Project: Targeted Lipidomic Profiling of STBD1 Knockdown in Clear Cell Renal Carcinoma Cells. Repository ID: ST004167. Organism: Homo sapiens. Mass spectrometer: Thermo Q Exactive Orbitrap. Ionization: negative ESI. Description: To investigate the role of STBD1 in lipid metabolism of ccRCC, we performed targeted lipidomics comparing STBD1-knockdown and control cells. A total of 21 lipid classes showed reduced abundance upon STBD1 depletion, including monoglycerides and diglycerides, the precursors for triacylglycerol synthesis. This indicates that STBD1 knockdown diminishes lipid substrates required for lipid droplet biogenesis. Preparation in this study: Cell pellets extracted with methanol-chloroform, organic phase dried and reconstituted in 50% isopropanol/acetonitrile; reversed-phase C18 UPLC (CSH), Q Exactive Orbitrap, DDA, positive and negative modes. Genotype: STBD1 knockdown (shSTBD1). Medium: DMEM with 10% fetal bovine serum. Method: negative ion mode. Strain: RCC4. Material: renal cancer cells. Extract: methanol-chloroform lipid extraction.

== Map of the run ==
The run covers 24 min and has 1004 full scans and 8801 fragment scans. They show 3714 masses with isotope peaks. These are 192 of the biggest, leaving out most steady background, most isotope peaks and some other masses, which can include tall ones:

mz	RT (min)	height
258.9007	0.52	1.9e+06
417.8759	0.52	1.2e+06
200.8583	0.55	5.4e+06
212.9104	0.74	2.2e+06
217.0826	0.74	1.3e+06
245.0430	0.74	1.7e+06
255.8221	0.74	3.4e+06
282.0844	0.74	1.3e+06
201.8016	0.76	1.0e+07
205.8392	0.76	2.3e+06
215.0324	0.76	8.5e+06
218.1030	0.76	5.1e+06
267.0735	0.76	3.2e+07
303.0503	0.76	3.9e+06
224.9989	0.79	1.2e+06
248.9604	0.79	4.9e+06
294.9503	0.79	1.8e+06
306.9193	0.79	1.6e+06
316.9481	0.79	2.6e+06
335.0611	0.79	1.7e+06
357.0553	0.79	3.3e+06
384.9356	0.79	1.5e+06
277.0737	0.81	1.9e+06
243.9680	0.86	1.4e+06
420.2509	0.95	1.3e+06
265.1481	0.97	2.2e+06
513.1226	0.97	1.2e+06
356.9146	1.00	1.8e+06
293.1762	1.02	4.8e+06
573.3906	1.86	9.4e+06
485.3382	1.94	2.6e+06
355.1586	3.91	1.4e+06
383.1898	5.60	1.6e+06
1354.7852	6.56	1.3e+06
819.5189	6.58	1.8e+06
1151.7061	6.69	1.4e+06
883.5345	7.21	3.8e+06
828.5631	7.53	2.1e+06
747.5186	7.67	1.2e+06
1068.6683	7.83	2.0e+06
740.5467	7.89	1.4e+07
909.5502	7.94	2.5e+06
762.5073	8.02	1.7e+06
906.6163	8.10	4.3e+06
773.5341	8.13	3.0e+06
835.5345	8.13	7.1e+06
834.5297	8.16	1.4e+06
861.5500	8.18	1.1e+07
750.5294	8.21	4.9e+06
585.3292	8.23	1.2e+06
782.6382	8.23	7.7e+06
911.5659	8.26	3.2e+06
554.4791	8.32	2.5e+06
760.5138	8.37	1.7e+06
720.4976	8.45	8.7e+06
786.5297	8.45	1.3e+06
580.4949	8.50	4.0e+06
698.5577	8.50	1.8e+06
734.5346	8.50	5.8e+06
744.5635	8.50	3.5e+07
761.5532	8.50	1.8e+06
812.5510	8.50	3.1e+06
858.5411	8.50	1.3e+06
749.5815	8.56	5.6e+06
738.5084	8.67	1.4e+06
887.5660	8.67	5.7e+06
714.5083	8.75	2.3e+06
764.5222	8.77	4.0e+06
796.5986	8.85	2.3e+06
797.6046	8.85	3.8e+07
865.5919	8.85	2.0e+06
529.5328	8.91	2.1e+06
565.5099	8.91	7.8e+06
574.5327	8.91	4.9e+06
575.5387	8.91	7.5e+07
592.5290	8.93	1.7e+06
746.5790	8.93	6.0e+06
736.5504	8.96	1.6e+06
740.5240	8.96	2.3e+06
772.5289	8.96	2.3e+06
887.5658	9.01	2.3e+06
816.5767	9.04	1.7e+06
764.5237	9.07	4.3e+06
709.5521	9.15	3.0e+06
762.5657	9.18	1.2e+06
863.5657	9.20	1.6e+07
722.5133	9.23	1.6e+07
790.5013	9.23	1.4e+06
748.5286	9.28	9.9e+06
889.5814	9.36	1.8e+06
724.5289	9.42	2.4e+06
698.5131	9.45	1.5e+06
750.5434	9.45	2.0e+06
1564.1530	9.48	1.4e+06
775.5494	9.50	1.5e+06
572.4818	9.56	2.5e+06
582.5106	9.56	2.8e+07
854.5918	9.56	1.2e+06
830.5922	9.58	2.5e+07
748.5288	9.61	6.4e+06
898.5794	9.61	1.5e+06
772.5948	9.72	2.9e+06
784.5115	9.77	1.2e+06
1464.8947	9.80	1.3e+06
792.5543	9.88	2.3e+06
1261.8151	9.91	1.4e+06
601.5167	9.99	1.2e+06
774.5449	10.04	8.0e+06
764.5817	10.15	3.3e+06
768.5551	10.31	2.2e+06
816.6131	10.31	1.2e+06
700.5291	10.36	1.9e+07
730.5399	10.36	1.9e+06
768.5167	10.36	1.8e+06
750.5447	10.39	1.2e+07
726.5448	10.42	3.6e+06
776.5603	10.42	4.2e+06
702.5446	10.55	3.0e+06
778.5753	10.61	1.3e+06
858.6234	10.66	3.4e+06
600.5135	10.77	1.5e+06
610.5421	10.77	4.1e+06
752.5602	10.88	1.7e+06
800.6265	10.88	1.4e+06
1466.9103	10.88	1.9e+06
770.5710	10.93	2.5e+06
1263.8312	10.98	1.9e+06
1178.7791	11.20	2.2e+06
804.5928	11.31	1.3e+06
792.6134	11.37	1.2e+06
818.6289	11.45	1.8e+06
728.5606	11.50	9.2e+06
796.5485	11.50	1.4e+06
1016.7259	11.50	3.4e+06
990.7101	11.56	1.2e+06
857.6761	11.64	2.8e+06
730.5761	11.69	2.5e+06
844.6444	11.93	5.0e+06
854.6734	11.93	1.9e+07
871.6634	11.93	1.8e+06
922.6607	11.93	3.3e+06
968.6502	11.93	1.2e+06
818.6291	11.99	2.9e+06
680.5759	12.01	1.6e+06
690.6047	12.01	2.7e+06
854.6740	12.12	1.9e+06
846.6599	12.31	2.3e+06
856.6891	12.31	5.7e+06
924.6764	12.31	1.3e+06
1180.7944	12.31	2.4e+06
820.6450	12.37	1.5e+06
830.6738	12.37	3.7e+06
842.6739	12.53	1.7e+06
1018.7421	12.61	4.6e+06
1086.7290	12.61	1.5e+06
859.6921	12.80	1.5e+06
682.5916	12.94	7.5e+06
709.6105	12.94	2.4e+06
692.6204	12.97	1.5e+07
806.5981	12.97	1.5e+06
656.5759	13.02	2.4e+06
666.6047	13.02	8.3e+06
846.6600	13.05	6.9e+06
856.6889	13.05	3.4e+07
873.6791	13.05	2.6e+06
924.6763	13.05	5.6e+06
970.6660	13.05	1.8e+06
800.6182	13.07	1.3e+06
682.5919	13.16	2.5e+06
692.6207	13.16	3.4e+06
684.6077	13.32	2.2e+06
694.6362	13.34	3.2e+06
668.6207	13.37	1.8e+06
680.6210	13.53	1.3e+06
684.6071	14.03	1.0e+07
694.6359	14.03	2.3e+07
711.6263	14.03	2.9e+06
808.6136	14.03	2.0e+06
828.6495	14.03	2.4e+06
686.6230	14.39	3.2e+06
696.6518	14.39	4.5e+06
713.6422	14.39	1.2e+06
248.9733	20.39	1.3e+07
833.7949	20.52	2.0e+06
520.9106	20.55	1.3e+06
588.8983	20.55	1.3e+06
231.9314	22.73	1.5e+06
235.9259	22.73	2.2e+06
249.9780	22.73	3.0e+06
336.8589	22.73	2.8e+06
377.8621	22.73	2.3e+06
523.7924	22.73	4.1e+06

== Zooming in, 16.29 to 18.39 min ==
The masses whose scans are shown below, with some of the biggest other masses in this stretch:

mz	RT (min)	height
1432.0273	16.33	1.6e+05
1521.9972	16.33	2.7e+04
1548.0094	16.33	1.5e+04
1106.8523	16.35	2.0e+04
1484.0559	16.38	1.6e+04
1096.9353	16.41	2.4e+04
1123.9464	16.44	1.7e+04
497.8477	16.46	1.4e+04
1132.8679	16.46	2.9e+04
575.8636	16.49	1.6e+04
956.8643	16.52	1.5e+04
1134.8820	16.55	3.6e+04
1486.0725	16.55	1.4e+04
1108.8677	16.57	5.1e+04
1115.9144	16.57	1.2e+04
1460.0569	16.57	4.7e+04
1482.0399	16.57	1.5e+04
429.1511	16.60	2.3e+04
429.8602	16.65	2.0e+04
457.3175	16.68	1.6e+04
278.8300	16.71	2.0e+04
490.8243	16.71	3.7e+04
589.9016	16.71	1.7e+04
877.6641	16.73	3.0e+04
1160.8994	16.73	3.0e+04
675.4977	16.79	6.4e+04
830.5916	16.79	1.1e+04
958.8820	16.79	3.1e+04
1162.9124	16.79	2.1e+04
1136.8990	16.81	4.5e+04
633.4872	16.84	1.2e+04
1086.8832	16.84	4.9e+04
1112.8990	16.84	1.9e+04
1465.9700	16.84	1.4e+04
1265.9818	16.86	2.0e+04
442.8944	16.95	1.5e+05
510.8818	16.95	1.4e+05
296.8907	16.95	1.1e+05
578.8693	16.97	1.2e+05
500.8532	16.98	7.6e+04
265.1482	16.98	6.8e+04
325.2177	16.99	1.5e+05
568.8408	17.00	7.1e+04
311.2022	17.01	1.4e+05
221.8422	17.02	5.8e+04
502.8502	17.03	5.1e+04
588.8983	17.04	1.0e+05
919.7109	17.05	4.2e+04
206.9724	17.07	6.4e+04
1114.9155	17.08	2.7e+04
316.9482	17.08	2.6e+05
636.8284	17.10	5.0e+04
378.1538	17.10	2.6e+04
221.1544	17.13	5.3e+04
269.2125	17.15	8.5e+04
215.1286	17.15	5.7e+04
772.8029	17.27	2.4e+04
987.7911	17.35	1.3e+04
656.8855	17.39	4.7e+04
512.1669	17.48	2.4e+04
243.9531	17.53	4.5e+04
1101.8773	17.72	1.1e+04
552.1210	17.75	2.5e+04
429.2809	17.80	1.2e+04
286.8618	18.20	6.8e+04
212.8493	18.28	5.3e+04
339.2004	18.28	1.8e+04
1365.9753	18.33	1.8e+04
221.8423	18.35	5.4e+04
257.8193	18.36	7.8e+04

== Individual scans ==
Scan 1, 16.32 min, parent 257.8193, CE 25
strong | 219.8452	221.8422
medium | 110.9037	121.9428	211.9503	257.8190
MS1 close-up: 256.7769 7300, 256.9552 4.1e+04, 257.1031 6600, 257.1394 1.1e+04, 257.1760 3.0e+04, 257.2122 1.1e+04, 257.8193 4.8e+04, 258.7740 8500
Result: Reads as inorganic or metal-containing ion.

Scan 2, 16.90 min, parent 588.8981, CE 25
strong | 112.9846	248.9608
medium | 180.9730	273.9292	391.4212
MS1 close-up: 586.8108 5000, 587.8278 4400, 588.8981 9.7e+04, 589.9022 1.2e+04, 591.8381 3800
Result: Reads as inorganic or metal-containing ion.

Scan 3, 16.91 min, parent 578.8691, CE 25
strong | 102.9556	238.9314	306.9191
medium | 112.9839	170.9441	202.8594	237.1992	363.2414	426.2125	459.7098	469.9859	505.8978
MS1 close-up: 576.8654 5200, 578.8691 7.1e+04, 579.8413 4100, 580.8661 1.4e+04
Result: Reads as inorganic or metal-containing ion.

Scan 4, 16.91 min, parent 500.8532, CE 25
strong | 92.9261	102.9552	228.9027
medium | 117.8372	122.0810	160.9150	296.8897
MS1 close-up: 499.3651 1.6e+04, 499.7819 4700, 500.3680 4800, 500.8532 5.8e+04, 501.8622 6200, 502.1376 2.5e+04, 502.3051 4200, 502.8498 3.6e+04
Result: Reads as inorganic or metal-containing ion.

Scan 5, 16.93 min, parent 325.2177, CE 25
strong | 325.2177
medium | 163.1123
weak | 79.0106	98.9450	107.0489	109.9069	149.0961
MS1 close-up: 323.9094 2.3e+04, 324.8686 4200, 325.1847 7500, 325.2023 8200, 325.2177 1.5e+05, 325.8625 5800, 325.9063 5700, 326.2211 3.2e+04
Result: Ion formula C22H29O2-; adduct and structure open. A better scan would help confirm this.

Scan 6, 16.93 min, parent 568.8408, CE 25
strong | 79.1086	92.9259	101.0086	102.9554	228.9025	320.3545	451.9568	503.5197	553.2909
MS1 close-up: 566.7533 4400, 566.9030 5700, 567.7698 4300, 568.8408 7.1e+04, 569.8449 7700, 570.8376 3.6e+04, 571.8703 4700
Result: Reads as inorganic or metal-containing ion.

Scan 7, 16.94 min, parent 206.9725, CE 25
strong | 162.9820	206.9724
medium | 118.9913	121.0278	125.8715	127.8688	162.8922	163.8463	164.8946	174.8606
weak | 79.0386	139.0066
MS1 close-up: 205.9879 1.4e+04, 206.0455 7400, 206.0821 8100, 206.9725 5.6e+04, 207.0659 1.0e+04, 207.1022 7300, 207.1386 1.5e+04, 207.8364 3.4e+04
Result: Reads as inorganic or metal-containing ion.

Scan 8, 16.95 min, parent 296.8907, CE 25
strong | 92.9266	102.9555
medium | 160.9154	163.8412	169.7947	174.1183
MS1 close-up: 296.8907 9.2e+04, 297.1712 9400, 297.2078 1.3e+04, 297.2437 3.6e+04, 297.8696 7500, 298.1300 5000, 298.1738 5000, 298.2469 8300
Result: Reads as salt cluster ion (C3H3O6Cl2Na4-). A better scan would help confirm this.

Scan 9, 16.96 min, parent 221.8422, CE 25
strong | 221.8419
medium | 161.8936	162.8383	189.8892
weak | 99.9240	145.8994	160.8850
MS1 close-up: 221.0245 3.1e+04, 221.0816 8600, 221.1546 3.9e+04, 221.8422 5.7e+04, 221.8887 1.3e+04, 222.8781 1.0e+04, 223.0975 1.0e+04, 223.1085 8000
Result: Reads as inorganic or metal-containing ion.

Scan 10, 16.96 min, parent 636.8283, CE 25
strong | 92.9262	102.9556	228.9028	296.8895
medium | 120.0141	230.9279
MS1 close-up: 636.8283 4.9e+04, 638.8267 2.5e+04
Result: Reads as inorganic or metal-containing ion.

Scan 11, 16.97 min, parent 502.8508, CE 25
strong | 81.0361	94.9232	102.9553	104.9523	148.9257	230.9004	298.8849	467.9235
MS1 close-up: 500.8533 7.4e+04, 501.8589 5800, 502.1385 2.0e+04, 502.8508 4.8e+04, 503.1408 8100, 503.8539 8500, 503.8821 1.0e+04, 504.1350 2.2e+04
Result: Reads as inorganic or metal-containing ion.

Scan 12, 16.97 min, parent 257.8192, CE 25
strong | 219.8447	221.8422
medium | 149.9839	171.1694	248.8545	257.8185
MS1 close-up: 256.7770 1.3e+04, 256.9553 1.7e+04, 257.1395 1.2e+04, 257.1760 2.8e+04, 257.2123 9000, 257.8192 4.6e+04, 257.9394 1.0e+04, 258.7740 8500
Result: Reads as inorganic or metal-containing ion.

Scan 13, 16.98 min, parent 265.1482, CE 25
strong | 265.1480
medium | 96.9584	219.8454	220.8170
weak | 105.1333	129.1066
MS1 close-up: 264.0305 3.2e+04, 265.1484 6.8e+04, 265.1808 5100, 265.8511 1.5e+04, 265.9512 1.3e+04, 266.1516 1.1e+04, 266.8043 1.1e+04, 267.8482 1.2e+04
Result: Reads as inorganic or metal-containing ion. A better scan would help confirm this.

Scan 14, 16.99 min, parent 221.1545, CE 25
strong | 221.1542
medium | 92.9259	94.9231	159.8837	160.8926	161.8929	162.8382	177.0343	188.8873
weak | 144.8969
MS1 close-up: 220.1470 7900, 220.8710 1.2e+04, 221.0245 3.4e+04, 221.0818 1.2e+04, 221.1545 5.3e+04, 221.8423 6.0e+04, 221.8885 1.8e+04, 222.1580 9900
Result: Ion formula C14H21O2-; adduct and structure open. May be an in-source fragment. The spectrum may be mixed.

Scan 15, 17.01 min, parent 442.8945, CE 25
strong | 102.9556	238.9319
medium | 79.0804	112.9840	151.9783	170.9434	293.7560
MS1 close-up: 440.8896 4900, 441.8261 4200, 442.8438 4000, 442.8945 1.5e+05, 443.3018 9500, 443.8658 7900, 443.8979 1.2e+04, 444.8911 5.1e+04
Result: Reads as inorganic or metal-containing ion.

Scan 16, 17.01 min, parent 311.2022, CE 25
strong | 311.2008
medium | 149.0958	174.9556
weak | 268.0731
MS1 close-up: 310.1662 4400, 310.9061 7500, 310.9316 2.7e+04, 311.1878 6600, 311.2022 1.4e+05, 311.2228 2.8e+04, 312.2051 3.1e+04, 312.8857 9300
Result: Ion formula probably C21H27O2-. A better scan would help confirm this.

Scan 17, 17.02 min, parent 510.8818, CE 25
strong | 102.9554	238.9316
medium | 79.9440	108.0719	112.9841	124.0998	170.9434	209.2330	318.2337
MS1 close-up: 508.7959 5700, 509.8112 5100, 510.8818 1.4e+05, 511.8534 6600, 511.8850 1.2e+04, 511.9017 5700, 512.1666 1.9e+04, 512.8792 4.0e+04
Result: Reads as inorganic or metal-containing ion.

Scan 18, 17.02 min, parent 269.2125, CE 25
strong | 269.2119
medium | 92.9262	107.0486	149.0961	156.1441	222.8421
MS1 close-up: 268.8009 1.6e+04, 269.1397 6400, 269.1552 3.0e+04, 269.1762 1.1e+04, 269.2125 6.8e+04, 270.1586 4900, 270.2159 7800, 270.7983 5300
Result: Ion formula probably C16H29O3-. A better scan would help confirm this.

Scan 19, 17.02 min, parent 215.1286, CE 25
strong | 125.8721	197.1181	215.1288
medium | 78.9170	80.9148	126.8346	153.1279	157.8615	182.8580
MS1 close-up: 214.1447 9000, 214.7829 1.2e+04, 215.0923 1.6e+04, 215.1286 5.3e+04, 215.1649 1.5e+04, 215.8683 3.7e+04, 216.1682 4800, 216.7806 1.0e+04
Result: Likely formula C11H20O4 ([M-H]-, ion C11H19O4-).

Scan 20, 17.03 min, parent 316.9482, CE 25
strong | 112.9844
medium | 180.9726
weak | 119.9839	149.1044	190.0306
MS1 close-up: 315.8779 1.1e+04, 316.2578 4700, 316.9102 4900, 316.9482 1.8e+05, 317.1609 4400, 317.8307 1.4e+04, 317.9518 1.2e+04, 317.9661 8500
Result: Reads as inorganic or metal-containing ion.

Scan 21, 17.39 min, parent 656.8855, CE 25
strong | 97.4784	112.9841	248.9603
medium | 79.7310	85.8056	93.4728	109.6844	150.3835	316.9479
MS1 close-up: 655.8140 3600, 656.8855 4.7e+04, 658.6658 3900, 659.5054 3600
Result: Reads as salt cluster ion (C10O10F15Na4-).

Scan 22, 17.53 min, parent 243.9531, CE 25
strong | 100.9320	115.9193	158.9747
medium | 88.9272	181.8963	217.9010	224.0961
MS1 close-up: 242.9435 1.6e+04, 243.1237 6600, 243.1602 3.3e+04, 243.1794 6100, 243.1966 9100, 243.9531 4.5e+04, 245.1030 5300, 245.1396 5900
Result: Reads as inorganic or metal-containing ion.

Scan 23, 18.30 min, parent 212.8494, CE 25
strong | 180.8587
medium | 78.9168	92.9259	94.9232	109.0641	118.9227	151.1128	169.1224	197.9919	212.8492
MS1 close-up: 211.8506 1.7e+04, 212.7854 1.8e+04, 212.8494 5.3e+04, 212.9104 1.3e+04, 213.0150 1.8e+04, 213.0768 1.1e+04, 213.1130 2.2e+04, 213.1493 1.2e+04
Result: Reads as inorganic or metal-containing ion. The spectrum may be mixed.

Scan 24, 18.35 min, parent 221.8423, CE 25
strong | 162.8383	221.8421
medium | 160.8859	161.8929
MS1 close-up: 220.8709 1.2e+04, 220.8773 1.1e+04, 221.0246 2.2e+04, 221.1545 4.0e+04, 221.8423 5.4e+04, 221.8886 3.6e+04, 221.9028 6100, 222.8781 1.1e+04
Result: Reads as inorganic or metal-containing ion. The spectrum may be mixed.

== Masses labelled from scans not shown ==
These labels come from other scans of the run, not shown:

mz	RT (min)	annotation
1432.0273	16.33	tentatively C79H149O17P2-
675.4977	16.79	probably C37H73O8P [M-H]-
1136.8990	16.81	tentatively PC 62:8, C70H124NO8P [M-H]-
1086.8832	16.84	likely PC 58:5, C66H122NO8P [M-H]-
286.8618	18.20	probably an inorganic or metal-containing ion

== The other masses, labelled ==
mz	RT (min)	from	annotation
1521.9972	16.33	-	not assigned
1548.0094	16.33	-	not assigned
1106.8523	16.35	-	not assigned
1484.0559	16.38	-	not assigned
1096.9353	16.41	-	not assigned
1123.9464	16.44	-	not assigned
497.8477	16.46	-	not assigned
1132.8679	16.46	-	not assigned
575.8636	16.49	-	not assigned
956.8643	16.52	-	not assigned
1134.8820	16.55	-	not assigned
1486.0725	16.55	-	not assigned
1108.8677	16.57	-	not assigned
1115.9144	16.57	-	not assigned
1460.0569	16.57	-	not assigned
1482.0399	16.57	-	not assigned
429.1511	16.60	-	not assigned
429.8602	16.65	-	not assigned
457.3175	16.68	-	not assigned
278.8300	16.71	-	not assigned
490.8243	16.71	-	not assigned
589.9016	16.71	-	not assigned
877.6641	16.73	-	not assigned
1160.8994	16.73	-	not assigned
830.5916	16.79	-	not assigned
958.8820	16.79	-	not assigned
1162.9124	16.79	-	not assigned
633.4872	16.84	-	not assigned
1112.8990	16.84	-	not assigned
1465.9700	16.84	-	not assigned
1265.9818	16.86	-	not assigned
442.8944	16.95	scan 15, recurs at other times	probably an inorganic or metal-containing ion (perhaps background, or a peak's tail)
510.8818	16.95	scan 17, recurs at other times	probably an inorganic or metal-containing ion (perhaps background, or a peak's tail)
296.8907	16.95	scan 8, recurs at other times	probably a salt cluster ion (perhaps background, or a peak's tail)
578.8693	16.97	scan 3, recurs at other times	probably an inorganic or metal-containing ion (perhaps background, or a peak's tail)
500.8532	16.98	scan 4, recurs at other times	probably an inorganic or metal-containing ion (perhaps background, or a peak's tail)
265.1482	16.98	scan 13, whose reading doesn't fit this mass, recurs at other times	not assigned (perhaps background, or a peak's tail)
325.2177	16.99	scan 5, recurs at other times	probably C22H29O2- (perhaps background, or a peak's tail)
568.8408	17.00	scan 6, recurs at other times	probably an inorganic or metal-containing ion (perhaps background, or a peak's tail)
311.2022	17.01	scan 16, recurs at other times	tentatively C21H27O2- (perhaps background, or a peak's tail)
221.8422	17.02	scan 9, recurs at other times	probably an inorganic or metal-containing ion (perhaps background, or a peak's tail)
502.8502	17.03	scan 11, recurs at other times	probably an inorganic or metal-containing ion (perhaps background, or a peak's tail)
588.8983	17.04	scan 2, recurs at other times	probably an inorganic or metal-containing ion (perhaps background, or a peak's tail)
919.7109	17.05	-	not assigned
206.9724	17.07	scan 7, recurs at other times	probably an inorganic or metal-containing ion (perhaps background, or a peak's tail)
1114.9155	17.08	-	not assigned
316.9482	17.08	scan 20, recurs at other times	probably an inorganic or metal-containing ion (perhaps background, or a peak's tail)
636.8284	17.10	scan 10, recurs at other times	probably an inorganic or metal-containing ion (perhaps background, or a peak's tail)
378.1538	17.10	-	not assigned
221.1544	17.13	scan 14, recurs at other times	probably C14H21O2- (the spectrum may be mixed) (perhaps background, or a peak's tail)
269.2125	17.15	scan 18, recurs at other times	tentatively C16H29O3- (perhaps background, or a peak's tail)
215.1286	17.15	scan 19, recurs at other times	probably C11H20O4 [M-H]- (perhaps background, or a peak's tail)
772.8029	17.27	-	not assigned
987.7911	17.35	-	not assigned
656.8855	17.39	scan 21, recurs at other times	probably a salt cluster ion (perhaps background, or a peak's tail)
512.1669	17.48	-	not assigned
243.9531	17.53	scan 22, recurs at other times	probably an inorganic or metal-containing ion (perhaps background, or a peak's tail)
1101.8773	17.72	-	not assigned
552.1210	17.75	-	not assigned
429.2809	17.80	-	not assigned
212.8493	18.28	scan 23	probably an inorganic or metal-containing ion
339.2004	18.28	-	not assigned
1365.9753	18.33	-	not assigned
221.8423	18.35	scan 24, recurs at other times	probably an inorganic or metal-containing ion (perhaps background, or a peak's tail)
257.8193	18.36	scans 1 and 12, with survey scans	probably an isotope peak of 255.8223